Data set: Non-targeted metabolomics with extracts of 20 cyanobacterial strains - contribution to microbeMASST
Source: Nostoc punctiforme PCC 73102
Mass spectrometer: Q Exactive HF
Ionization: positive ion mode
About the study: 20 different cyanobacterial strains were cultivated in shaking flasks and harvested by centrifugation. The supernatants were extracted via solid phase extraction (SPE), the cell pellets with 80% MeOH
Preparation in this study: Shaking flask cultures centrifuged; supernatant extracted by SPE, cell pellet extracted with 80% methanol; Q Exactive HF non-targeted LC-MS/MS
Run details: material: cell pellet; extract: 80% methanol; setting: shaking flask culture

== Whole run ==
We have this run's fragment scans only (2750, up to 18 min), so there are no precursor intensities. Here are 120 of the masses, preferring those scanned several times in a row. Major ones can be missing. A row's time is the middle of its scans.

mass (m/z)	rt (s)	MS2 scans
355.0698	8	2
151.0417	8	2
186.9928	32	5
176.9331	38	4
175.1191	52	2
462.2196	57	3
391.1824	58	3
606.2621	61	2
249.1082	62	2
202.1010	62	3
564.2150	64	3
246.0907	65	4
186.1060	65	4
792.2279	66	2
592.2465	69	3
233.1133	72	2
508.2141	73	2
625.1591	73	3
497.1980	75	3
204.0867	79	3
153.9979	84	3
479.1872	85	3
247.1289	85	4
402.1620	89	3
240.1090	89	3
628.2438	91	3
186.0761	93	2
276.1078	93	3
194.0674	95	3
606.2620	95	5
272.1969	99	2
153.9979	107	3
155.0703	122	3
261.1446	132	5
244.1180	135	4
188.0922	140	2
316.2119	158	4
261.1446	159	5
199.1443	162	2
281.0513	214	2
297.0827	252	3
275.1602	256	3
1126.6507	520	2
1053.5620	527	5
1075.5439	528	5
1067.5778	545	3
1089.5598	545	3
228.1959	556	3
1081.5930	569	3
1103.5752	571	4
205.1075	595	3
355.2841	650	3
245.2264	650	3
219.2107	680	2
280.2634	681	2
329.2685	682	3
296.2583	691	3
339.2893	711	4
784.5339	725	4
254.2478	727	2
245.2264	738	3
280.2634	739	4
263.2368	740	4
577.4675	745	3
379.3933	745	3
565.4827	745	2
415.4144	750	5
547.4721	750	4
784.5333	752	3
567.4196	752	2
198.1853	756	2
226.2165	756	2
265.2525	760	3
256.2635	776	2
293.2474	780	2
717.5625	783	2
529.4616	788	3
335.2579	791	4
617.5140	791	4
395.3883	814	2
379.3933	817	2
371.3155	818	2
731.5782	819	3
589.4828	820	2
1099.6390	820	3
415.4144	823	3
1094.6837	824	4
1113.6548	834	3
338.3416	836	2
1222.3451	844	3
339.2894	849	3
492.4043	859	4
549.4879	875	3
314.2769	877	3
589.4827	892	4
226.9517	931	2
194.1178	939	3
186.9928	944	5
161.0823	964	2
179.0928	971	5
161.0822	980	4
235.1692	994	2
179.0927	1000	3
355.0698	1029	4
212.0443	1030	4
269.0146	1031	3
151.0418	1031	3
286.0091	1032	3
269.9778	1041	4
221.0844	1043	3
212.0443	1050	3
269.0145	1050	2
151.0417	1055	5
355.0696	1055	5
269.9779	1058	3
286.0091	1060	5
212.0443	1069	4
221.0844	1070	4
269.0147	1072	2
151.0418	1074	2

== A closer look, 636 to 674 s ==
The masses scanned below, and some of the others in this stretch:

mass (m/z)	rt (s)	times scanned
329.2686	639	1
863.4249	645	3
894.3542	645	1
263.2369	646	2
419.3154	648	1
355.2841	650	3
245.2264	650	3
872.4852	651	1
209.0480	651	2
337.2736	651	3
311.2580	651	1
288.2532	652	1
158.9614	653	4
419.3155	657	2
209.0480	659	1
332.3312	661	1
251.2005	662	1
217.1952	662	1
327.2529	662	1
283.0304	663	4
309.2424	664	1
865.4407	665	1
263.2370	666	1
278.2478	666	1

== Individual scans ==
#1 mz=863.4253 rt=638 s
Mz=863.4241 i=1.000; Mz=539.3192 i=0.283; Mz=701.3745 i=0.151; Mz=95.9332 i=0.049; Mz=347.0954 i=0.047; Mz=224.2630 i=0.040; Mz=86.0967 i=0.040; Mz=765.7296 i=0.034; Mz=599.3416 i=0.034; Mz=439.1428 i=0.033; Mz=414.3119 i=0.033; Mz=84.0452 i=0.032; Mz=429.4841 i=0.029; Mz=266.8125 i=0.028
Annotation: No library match. No formula scored well. Neutral losses: C6H10O5 to 701.3745. Small ions: 86.0967 C5H12N+.

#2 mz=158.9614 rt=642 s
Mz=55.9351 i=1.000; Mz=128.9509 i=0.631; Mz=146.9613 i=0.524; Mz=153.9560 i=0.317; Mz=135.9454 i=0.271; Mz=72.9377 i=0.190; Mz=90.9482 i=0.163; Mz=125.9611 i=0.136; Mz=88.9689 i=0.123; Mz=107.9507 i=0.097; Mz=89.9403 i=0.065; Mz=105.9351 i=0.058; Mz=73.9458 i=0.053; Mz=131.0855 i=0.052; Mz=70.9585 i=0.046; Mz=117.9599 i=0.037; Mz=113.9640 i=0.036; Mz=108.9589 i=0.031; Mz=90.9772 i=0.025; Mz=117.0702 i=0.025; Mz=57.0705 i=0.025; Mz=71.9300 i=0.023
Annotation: Reads as salt cluster ion. Estimated probability 0.80.

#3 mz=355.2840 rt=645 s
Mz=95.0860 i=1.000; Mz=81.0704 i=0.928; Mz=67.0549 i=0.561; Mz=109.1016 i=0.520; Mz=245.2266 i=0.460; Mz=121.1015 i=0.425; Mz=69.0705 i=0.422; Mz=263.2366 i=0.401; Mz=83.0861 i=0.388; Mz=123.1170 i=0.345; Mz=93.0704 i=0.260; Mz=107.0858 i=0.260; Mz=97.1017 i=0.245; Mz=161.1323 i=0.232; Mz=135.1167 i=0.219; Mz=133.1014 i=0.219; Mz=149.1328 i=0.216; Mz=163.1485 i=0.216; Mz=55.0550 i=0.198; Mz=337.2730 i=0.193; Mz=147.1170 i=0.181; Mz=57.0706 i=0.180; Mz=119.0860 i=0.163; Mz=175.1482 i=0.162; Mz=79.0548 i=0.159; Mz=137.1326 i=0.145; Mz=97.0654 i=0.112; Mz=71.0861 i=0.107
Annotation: Ion C21H39O4+, likely [M+H]+ of C21H38O4; structure open. Estimated probability 0.97.
Peaks:
m/z 55.0550 C4H7+
m/z 57.0706 C4H9+
m/z 67.0549 C5H7+
m/z 69.0705 C5H9+
m/z 71.0861 C5H11+
m/z 79.0548 C6H7+
m/z 81.0704 C6H9+
m/z 83.0861 C6H11+
m/z 93.0704 C7H9+
m/z 95.0860 C7H11+
m/z 97.0654 C6H9O+
m/z 97.1017 C7H13+
m/z 107.0858 C8H11+
m/z 109.1016 C8H13+
m/z 119.0860 C9H11+
m/z 121.1015 C9H13+
m/z 123.1170 C9H15+
m/z 133.1014 C10H13+
m/z 135.1167 C10H15+
m/z 137.1326 C10H17+
m/z 147.1170 C11H15+
m/z 149.1328 C11H17+
m/z 161.1323 C12H17+
m/z 163.1485 C12H19+
m/z 175.1482 C13H19+
m/z 245.2266 C18H29+

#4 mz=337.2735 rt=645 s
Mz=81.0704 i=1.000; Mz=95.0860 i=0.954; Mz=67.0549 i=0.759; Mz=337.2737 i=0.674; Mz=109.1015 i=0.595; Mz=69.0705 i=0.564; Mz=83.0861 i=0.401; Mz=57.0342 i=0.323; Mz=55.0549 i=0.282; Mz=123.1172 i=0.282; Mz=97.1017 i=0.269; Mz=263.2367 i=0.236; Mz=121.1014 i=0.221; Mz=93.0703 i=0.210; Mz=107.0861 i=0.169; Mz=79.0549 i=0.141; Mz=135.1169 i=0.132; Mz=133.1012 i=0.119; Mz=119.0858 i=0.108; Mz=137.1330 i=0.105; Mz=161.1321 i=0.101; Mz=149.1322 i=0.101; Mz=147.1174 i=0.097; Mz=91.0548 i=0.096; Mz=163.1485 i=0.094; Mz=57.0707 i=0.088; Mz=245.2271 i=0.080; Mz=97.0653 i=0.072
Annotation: The ion is C21H37O3+. Estimated probability 1.00.
Peaks:
m/z 55.0549 C4H7+
m/z 57.0342 C3H5O+
m/z 57.0707 C4H9+
m/z 67.0549 C5H7+
m/z 69.0705 C5H9+
m/z 79.0549 C6H7+
m/z 81.0704 C6H9+
m/z 83.0861 C6H11+
m/z 91.0548 C7H7+
m/z 93.0703 C7H9+
m/z 95.0860 C7H11+
m/z 97.0653 C6H9O+
m/z 97.1017 C7H13+
m/z 107.0861 C8H11+
m/z 109.1015 C8H13+
m/z 119.0858 C9H11+
m/z 121.1014 C9H13+
m/z 123.1172 C9H15+
m/z 133.1012 C10H13+
m/z 135.1169 C10H15+
m/z 137.1330 C10H17+
m/z 147.1174 C11H15+
m/z 149.1322 C11H17+
m/z 161.1321 C12H17+
m/z 163.1485 C12H19+
m/z 245.2271 C18H29+ (C3H8O3 lost)
m/z 337.2737 precursor

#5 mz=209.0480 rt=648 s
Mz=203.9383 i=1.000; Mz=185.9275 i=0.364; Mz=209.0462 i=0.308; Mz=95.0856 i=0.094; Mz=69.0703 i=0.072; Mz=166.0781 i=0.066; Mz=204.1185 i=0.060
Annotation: Reads as inorganic or metal-containing ion. Estimated probability 0.80.

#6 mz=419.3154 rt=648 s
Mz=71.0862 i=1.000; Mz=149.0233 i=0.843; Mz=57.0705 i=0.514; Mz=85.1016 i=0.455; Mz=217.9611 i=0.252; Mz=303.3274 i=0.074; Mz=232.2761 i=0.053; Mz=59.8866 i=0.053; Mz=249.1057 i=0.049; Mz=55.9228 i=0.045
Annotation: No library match. No formula scored well. Small ions: 85.1016 C6H13+, 71.0862 C5H11+.

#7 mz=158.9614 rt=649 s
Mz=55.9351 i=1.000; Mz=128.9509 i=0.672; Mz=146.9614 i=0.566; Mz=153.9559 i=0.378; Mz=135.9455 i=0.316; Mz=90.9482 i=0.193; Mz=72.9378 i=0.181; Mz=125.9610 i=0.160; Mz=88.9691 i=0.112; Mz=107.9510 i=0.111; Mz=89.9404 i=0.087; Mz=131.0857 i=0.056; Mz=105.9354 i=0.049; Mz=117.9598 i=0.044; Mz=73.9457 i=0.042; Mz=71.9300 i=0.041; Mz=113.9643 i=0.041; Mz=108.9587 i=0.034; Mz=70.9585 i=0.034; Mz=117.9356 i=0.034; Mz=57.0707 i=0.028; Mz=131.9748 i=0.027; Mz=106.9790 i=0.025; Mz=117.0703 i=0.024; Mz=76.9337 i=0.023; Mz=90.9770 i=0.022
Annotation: Reads as salt cluster ion. Estimated probability 0.80.

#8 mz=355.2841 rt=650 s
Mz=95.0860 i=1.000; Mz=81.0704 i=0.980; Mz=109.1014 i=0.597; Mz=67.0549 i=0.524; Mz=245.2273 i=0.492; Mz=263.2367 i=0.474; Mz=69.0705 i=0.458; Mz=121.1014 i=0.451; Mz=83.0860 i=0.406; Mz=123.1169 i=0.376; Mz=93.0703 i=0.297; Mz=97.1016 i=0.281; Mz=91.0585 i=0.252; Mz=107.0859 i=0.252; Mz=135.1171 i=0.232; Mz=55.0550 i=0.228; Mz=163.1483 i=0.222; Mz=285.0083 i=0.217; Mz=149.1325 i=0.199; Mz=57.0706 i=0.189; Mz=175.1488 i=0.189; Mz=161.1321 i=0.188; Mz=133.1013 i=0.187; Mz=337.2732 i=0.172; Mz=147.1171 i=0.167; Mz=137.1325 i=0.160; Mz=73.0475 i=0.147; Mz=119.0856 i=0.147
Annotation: Ion C21H39O4+, likely [M+H]+ of C21H38O4; structure open. Estimated probability 0.96.
Peaks:
m/z 55.0550 C4H7+
m/z 57.0706 C4H9+
m/z 67.0549 C5H7+
m/z 69.0705 C5H9+
m/z 81.0704 C6H9+
m/z 83.0860 C6H11+
m/z 93.0703 C7H9+
m/z 95.0860 C7H11+
m/z 97.1016 C7H13+
m/z 107.0859 C8H11+
m/z 109.1014 C8H13+
m/z 119.0856 C9H11+
m/z 121.1014 C9H13+
m/z 123.1169 C9H15+
m/z 133.1013 C10H13+
m/z 135.1171 C10H15+
m/z 137.1325 C10H17+
m/z 147.1171 C11H15+
m/z 149.1325 C11H17+
m/z 161.1321 C12H17+
m/z 163.1483 C12H19+
m/z 175.1488 C13H19+
m/z 245.2273 C18H29+

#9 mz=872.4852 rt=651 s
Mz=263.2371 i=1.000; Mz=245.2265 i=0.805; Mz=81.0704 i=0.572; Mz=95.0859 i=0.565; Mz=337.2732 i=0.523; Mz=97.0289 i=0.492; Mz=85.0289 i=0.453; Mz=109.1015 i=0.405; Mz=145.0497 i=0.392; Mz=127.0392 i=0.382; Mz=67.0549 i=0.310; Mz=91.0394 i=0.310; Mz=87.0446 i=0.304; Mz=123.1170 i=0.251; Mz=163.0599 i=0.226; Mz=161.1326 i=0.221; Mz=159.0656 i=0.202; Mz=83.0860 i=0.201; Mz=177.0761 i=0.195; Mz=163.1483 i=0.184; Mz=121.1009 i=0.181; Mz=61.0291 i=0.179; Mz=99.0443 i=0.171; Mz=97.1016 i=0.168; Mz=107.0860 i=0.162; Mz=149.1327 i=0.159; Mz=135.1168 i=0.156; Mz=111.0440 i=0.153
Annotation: Ion C40H74NO19+, likely [M+NH4]+ of C40H70O19; structure open. Estimated probability 0.91.
Peaks:
m/z 61.0291 C2H5O2+
m/z 67.0549 C5H7+
m/z 81.0704 C6H9+
m/z 83.0860 C6H11+
m/z 85.0289 C4H5O2+
m/z 87.0446 C4H7O2+
m/z 91.0394 C3H7O3+
m/z 95.0859 C7H11+
m/z 97.0289 C5H5O2+
m/z 97.1016 C7H13+
m/z 99.0443 C5H7O2+
m/z 107.0860 C8H11+
m/z 109.1015 C8H13+
m/z 111.0440 C6H7O2+
m/z 121.1009 C9H13+
m/z 123.1170 C9H15+
m/z 127.0392 C6H7O3+
m/z 135.1168 C10H15+
m/z 145.0497 C6H9O4+
m/z 149.1327 C11H17+
m/z 159.0656 C7H11O4+
m/z 161.1326 C12H17+
m/z 163.0599 C6H11O5+
m/z 163.1483 C12H19+
m/z 177.0761 C7H13O5+
m/z 245.2265 C18H29+
m/z 263.2371 C18H31O+

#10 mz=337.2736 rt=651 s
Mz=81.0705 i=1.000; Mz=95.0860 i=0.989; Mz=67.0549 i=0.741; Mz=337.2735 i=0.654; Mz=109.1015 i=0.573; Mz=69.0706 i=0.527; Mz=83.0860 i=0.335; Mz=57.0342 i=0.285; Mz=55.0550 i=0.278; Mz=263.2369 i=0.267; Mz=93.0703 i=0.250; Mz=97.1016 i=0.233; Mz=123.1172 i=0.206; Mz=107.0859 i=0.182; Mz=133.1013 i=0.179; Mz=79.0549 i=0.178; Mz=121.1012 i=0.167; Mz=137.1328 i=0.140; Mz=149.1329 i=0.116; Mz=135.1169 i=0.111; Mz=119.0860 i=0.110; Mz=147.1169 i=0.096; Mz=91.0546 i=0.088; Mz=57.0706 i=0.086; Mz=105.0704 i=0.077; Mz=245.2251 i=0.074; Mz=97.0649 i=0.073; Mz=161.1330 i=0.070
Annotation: Likely the lipid MG 18:2 (C21H38O4, [M+H-H2O]+). Estimated probability 0.70.
Peaks:
m/z 55.0550 C4H7+
m/z 57.0342 C3H5O+
m/z 57.0706 C4H9+
m/z 67.0549 C5H7+
m/z 69.0706 C5H9+
m/z 79.0549 C6H7+
m/z 81.0705 C6H9+
m/z 83.0860 C6H11+
m/z 91.0546 C7H7+
m/z 93.0703 C7H9+
m/z 95.0860 C7H11+
m/z 97.0649 C6H9O+
m/z 97.1016 C7H13+
m/z 105.0704 C8H9+
m/z 107.0859 C8H11+
m/z 109.1015 C8H13+
m/z 119.0860 C9H11+
m/z 121.1012 C9H13+
m/z 123.1172 C9H15+
m/z 133.1013 C10H13+
m/z 135.1169 C10H15+
m/z 137.1328 C10H17+
m/z 147.1169 C11H15+
m/z 149.1329 C11H17+
m/z 161.1330 C12H17+
m/z 263.2369 C18H31O+ (C3H6O2 lost)
m/z 337.2735 precursor

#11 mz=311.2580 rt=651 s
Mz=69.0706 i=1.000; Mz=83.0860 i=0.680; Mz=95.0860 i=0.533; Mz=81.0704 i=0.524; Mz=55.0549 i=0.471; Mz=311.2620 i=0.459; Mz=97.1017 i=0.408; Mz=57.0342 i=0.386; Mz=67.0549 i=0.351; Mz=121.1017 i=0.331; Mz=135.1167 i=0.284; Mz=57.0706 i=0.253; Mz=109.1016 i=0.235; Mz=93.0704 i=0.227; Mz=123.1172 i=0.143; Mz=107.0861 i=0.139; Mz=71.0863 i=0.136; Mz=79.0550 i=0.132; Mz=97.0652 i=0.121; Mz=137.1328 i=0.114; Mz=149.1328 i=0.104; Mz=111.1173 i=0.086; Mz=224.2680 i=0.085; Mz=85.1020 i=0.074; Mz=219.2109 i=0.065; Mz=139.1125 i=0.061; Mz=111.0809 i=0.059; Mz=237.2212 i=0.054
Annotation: The ion is C19H35O3+. Estimated probability 1.00. Class: Glycerolipids.
Peaks:
m/z 55.0549 C4H7+
m/z 57.0342 C3H5O+
m/z 57.0706 C4H9+
m/z 67.0549 C5H7+
m/z 69.0706 C5H9+
m/z 71.0863 C5H11+
m/z 79.0550 C6H7+
m/z 81.0704 C6H9+
m/z 83.0860 C6H11+
m/z 85.1020 C6H13+
m/z 93.0704 C7H9+
m/z 95.0860 C7H11+
m/z 97.0652 C6H9O+
m/z 97.1017 C7H13+
m/z 107.0861 C8H11+
m/z 109.1016 C8H13+
m/z 111.0809 C7H11O+
m/z 111.1173 C8H15+
m/z 121.1017 C9H13+
m/z 123.1172 C9H15+
m/z 135.1167 C10H15+
m/z 137.1328 C10H17+
m/z 139.1125 C9H15O+
m/z 149.1328 C11H17+
m/z 219.2109 C16H27+ (C3H8O3 lost)
m/z 237.2212 C16H29O+ (C3H6O2 lost)
m/z 311.2620 precursor

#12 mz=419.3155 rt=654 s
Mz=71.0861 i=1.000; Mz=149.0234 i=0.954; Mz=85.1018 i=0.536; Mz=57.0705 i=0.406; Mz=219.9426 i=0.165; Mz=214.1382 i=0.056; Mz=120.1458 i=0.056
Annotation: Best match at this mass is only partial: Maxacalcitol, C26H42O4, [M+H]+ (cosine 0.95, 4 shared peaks). Ranked ion formulas (unconfirmed): C26H43O4+ 0.80. Top candidate: [M+H]+ of C26H42O4. Under C26H43O4+: peaks explained: 149.0234 C8H5O3+, 85.1018 C6H13+, 71.0861 C5H11+, 57.0705 C4H9+.

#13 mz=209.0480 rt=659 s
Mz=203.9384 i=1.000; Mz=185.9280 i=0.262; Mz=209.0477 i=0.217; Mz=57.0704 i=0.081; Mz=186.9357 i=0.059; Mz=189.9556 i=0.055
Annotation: Reads as inorganic or metal-containing ion. This scan alone may not settle the call. Estimated probability 0.78.

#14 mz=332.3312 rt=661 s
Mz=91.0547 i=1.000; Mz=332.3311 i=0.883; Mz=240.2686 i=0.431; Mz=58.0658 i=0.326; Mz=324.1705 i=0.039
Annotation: [M]+ of C23H42N: Benzyl-dimethyl-tetradecylammonium, CCCCCCCCCCCCCC[N+](C)(C)Cc1ccccc1, or an isomer much like it. Estimated probability 0.97.
Peaks:
m/z 58.0658 C3H8N+
m/z 91.0547 C7H7+
m/z 240.2686 C16H34N+ (C7H8 lost)
m/z 332.3311 precursor

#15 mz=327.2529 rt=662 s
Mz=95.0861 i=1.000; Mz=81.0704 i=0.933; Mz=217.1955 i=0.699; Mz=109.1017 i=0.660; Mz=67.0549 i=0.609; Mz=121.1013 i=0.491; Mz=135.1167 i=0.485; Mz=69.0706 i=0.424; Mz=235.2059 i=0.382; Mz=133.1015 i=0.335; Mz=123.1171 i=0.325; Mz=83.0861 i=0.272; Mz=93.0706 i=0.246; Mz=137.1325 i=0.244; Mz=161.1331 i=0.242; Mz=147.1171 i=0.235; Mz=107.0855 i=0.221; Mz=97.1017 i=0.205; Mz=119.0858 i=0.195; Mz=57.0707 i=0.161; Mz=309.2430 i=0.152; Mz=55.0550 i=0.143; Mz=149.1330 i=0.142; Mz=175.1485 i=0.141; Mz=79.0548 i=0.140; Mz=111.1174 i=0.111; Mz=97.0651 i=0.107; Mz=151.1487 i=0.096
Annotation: A weak lead: MG 16:2, C19H34O4, [M+H]+. Estimated probability 0.68.
Peaks:
m/z 55.0550 C4H7+
m/z 57.0707 C4H9+
m/z 67.0549 C5H7+
m/z 69.0706 C5H9+
m/z 79.0548 C6H7+
m/z 81.0704 C6H9+
m/z 83.0861 C6H11+
m/z 93.0706 C7H9+
m/z 95.0861 C7H11+
m/z 97.0651 C6H9O+
m/z 97.1017 C7H13+
m/z 107.0855 C8H11+
m/z 109.1017 C8H13+
m/z 111.1174 C8H15+
m/z 119.0858 C9H11+
m/z 121.1013 C9H13+
m/z 123.1171 C9H15+
m/z 133.1015 C10H13+
m/z 135.1167 C10H15+
m/z 137.1325 C10H17+
m/z 147.1171 C11H15+
m/z 149.1330 C11H17+
m/z 151.1487 C11H19+
m/z 161.1331 C12H17+
m/z 175.1485 C13H19+
m/z 217.1955 C16H25+
m/z 235.2059 C16H27O+ (C3H8O3 lost)
m/z 309.2430 C19H33O3+ (H2O lost)

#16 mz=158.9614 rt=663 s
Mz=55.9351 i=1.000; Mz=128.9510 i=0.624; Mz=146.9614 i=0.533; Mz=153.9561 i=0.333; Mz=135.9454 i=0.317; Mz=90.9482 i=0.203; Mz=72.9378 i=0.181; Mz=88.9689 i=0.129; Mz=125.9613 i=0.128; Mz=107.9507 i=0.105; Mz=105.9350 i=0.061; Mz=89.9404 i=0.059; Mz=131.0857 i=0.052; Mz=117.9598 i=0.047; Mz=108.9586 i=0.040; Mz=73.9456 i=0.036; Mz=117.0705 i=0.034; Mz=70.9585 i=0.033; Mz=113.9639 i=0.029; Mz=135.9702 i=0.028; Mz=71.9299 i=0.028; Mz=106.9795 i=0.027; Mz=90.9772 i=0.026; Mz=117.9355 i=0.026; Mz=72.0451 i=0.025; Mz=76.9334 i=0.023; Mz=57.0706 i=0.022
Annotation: Reads as salt cluster ion. Estimated probability 0.80.

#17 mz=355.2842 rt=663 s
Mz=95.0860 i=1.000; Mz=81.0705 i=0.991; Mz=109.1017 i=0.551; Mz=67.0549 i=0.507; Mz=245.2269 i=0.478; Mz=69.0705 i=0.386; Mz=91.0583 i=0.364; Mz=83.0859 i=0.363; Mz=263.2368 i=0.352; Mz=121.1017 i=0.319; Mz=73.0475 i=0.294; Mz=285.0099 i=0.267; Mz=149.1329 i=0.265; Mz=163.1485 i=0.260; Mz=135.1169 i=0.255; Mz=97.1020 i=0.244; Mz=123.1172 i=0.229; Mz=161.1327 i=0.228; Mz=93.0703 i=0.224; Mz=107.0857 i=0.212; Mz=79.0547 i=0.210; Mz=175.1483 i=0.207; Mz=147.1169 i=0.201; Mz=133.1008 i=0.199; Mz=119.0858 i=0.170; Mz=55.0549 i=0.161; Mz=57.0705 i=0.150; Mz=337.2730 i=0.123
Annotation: Ion C21H39O4+, likely [M+H]+ of C21H38O4; structure open. Estimated probability 0.96.
Peaks:
m/z 55.0549 C4H7+
m/z 57.0705 C4H9+
m/z 67.0549 C5H7+
m/z 69.0705 C5H9+
m/z 79.0547 C6H7+
m/z 81.0705 C6H9+
m/z 83.0859 C6H11+
m/z 93.0703 C7H9+
m/z 95.0860 C7H11+
m/z 97.1020 C7H13+
m/z 107.0857 C8H11+
m/z 109.1017 C8H13+
m/z 119.0858 C9H11+
m/z 121.1017 C9H13+
m/z 123.1172 C9H15+
m/z 133.1008 C10H13+
m/z 135.1169 C10H15+
m/z 147.1169 C11H15+
m/z 149.1329 C11H17+
m/z 161.1327 C12H17+
m/z 163.1485 C12H19+
m/z 175.1483 C13H19+
m/z 245.2269 C18H29+
m/z 263.2368 C18H31O+ (C3H8O3 lost)

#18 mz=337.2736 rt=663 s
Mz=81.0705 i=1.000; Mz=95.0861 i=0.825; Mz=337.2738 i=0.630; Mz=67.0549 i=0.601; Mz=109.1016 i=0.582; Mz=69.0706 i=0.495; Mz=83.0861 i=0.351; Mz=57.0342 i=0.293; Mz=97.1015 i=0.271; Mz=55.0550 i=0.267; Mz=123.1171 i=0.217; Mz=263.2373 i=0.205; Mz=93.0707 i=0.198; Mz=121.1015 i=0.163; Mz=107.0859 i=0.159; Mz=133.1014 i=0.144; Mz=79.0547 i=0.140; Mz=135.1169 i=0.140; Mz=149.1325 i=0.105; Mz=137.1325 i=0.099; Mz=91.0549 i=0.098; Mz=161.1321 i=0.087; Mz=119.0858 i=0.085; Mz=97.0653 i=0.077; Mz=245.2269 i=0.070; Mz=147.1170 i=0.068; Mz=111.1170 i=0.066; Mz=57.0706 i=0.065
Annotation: Likely the lipid MG 18:2 (C21H38O4, [M+H-H2O]+). Estimated probability 0.70.
Peaks:
m/z 55.0550 C4H7+
m/z 57.0342 C3H5O+
m/z 57.0706 C4H9+
m/z 67.0549 C5H7+
m/z 69.0706 C5H9+
m/z 79.0547 C6H7+
m/z 81.0705 C6H9+
m/z 83.0861 C6H11+
m/z 91.0549 C7H7+
m/z 93.0707 C7H9+
m/z 95.0861 C7H11+
m/z 97.0653 C6H9O+
m/z 97.1015 C7H13+
m/z 107.0859 C8H11+
m/z 109.1016 C8H13+
m/z 111.1170 C8H15+
m/z 119.0858 C9H11+
m/z 121.1015 C9H13+
m/z 123.1171 C9H15+
m/z 133.1014 C10H13+
m/z 135.1169 C10H15+
m/z 137.1325 C10H17+
m/z 147.1170 C11H15+
m/z 149.1325 C11H17+
m/z 161.1321 C12H17+
m/z 245.2269 C18H29+ (C3H8O3 lost)
m/z 263.2373 C18H31O+ (C3H6O2 lost)
m/z 337.2738 precursor

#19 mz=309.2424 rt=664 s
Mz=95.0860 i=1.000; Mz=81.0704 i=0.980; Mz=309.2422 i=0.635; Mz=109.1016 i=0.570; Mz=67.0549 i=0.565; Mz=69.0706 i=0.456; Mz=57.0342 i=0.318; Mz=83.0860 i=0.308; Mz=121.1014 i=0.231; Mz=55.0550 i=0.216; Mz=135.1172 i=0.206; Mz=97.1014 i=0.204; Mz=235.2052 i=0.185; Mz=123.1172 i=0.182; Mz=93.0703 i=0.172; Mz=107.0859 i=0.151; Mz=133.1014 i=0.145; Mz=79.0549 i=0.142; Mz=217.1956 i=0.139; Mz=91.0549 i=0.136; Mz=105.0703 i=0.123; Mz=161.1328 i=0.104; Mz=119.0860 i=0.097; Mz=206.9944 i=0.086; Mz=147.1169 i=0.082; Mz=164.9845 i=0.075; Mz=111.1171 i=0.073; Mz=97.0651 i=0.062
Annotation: Comes out with scan 15, and the two masses fit one molecule, C19H34O4, as [M+H]+ there and [M+H-H2O]+ here. The ion is then C19H33O3+.
Peaks:
m/z 55.0550 C4H7+
m/z 57.0342 C3H5O+
m/z 67.0549 C5H7+
m/z 69.0706 C5H9+
m/z 79.0549 C6H7+
m/z 81.0704 C6H9+
m/z 83.0860 C6H11+
m/z 91.0549 C7H7+
m/z 93.0703 C7H9+
m/z 95.0860 C7H11+
m/z 97.0651 C6H9O+
m/z 97.1014 C7H13+
m/z 105.0703 C8H9+
m/z 107.0859 C8H11+
m/z 109.1016 C8H13+
m/z 111.1171 C8H15+
m/z 119.0860 C9H11+
m/z 121.1014 C9H13+
m/z 123.1172 C9H15+
m/z 133.1014 C10H13+
m/z 135.1172 C10H15+
m/z 147.1169 C11H15+
m/z 161.1328 C12H17+
m/z 217.1956 C16H25+ (C3H8O3 lost)
m/z 309.2422 precursor

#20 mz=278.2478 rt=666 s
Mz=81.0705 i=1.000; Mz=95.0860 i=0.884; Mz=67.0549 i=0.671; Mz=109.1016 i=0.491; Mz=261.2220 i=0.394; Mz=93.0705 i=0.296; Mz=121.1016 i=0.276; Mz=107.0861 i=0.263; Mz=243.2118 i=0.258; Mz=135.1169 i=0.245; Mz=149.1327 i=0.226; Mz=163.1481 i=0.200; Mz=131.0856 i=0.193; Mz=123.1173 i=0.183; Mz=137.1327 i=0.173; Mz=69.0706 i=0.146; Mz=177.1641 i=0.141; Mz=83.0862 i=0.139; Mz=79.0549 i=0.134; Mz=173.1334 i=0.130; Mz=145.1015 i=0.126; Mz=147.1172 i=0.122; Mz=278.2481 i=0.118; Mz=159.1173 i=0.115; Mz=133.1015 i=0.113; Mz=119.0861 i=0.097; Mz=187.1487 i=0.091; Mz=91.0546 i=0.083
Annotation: The ion is C18H32NO+. Estimated probability 0.98.
Peaks:
m/z 67.0549 C5H7+
m/z 69.0706 C5H9+
m/z 79.0549 C6H7+
m/z 81.0705 C6H9+
m/z 83.0862 C6H11+
m/z 91.0546 C7H7+
m/z 93.0705 C7H9+
m/z 95.0860 C7H11+
m/z 107.0861 C8H11+
m/z 109.1016 C8H13+
m/z 119.0861 C9H11+
m/z 121.1016 C9H13+
m/z 123.1173 C9H15+
m/z 131.0856 C10H11+
m/z 133.1015 C10H13+
m/z 135.1169 C10H15+
m/z 137.1327 C10H17+
m/z 145.1015 C11H13+
m/z 147.1172 C11H15+
m/z 149.1327 C11H17+
m/z 163.1481 C12H19+
m/z 177.1641 C13H21+
m/z 243.2118 C18H27+ (H2O + NH3 lost)
m/z 261.2220 C18H29O+ (NH3 lost)
m/z 278.2481 precursor

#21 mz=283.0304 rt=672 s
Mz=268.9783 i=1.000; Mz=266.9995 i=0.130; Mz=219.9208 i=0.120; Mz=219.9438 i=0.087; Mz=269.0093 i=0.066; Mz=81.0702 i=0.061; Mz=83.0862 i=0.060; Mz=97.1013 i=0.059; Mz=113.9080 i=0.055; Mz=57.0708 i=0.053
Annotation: Probably not a sample metabolite as such: iron adduct ion, FeC8H19O5S+. Estimated probability 0.52.

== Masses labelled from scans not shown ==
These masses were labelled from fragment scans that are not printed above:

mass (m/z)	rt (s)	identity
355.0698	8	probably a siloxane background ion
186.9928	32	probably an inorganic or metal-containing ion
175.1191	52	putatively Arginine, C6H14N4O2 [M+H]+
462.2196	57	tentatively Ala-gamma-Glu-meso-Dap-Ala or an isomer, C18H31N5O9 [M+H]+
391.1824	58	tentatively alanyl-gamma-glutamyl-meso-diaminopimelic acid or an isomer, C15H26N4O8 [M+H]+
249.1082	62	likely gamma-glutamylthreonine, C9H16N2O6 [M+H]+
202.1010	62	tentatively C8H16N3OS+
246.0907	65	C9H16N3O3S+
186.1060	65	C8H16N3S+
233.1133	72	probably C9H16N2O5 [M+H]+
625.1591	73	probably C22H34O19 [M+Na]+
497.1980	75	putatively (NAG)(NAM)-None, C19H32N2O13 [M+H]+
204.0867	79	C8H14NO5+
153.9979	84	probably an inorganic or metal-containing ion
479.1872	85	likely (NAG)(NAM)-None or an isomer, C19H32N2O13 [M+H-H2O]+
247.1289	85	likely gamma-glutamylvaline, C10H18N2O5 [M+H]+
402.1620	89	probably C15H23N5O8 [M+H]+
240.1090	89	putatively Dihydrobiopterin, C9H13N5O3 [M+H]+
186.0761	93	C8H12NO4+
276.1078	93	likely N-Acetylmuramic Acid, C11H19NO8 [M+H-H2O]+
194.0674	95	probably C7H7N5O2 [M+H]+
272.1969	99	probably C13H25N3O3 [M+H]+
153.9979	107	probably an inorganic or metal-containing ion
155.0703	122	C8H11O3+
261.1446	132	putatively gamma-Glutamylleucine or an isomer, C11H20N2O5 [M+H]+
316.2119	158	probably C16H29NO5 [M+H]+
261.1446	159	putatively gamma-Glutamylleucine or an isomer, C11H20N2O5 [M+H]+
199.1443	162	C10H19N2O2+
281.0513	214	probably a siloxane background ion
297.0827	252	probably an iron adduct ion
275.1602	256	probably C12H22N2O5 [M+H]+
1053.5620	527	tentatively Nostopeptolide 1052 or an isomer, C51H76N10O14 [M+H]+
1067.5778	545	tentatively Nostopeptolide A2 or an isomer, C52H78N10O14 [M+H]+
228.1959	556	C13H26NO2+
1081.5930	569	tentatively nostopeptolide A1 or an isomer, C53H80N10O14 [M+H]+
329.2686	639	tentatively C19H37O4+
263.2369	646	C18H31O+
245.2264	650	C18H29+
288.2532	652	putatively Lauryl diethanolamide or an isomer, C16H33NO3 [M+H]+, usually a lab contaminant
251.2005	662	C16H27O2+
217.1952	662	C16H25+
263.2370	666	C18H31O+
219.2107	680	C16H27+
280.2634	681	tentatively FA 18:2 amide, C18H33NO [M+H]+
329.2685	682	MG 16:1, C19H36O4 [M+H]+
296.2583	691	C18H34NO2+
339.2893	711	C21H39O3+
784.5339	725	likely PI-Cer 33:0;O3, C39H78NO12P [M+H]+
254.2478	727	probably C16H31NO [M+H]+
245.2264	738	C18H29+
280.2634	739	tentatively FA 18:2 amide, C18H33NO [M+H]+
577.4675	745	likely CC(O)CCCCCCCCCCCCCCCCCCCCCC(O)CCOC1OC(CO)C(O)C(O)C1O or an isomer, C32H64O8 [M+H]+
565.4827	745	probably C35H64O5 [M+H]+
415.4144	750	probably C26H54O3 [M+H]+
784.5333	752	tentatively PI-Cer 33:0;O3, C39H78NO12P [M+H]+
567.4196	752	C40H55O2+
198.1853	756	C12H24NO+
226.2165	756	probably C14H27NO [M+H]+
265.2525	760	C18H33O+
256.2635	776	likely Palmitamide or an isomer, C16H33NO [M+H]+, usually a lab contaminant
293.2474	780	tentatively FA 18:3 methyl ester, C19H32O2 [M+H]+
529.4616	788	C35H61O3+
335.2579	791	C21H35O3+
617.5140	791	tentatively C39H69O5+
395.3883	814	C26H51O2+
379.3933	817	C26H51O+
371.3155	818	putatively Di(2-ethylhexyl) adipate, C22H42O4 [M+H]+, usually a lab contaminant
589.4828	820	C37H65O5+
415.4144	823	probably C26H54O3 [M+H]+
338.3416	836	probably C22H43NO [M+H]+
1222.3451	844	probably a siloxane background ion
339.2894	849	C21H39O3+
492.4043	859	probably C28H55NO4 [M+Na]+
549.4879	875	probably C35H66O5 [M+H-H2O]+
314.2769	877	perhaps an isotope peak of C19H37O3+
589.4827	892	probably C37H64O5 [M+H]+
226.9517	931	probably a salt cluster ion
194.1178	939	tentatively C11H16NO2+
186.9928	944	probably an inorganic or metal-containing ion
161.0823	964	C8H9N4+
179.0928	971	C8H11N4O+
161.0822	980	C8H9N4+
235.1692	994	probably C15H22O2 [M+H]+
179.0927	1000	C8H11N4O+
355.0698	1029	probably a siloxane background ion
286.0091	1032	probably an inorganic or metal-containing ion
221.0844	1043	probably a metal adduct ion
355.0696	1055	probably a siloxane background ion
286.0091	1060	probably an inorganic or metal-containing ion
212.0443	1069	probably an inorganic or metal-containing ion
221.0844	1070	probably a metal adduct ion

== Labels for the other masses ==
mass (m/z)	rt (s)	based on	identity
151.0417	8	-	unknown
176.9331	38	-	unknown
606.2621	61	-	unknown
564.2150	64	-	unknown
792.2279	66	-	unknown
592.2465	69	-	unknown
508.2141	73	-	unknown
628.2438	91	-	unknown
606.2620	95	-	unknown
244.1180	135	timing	probably [M+H-NH3]+ of the molecule that gives 261.1446 (putatively gamma-Glutamylleucine or an isomer)
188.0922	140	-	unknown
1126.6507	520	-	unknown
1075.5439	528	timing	probably [M+Na]+ of the molecule that gives 1053.5620 (tentatively Nostopeptolide 1052 or an isomer)
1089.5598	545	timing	probably [M+Na]+ of the molecule that gives 1067.5778 (tentatively Nostopeptolide A2 or an isomer)
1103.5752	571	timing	probably [M+Na]+ of the molecule that gives 1081.5930 (tentatively nostopeptolide A1 or an isomer)
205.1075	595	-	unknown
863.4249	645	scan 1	unknown
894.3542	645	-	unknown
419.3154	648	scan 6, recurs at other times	unknown (perhaps background, or a peak's tail)
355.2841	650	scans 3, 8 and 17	probably C21H38O4 [M+H]+
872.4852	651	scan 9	probably C40H70O19 [M+NH4]+
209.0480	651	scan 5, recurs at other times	probably an inorganic or metal-containing ion (perhaps background, or a peak's tail)
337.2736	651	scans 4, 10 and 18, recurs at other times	likely MG 18:2, C21H38O4 [M+H-H2O]+ (perhaps background, or a peak's tail)
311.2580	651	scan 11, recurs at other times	C19H35O3+ (perhaps background, or a peak's tail)
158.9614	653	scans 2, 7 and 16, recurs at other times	probably a salt cluster ion (perhaps background, or a peak's tail)
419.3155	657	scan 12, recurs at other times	unknown (perhaps background, or a peak's tail)
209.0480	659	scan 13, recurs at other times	probably an inorganic or metal-containing ion (perhaps background, or a peak's tail)
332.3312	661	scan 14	Benzyl-dimethyl-tetradecylammonium or an isomer, C23H42N [M]+, usually a lab contaminant
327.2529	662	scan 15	tentatively MG 16:2, C19H34O4 [M+H]+
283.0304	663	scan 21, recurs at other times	probably an iron adduct ion (perhaps background, or a peak's tail)
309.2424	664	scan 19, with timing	probably [M+H-H2O]+ of the molecule that gives 327.2529 (tentatively MG 16:2)
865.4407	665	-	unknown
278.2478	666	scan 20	C18H32NO+
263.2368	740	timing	probably [M+H-NH3]+ of the molecule that gives 280.2634 (tentatively FA 18:2 amide)
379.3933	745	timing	probably [M+H-2H2O]+ of the molecule that gives 415.4144 (C26H54O3)
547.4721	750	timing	probably [M+H-H2O]+ of the molecule that gives 565.4827 (C35H64O5)
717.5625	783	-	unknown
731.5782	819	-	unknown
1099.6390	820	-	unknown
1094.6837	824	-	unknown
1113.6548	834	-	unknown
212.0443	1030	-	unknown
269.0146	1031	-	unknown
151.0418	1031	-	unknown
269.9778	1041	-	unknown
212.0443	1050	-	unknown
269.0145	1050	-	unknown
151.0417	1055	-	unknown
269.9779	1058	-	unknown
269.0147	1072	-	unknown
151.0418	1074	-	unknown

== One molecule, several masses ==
- At 132 s, 2 masses probably come from one molecule, putatively gamma-Glutamylleucine or an isomer (C11H20N2O5): 261.1446 [M+H]+ and 244.1180 [M+H-NH3]+.
- At 527 s, 2 masses probably come from one molecule, tentatively Nostopeptolide 1052 or an isomer (C51H76N10O14): 1053.5620 [M+H]+ and 1075.5439 [M+Na]+.
- At 545 s, 2 masses probably come from one molecule, tentatively Nostopeptolide A2 or an isomer (C52H78N10O14): 1067.5778 [M+H]+ and 1089.5598 [M+Na]+.
- At 569 s, 2 masses probably come from one molecule, tentatively nostopeptolide A1 or an isomer (C53H80N10O14): 1081.5930 [M+H]+ and 1103.5752 [M+Na]+.
- At 662 s, 2 masses probably come from one molecule, tentatively MG 16:2 (C19H34O4): 327.2529 [M+H]+ and 309.2424 [M+H-H2O]+.
- At 739 s, 2 masses probably come from one molecule, tentatively FA 18:2 amide (C18H33NO): 280.2634 [M+H]+ and 263.2368 [M+H-NH3]+.
- At 745 s, 2 masses probably come from one molecule, C35H64O5: 565.4827 [M+H]+ and 547.4721 [M+H-H2O]+.
- At 750 s, 2 masses probably come from one molecule, C26H54O3: 415.4144 [M+H]+ and 379.3933 [M+H-2H2O]+.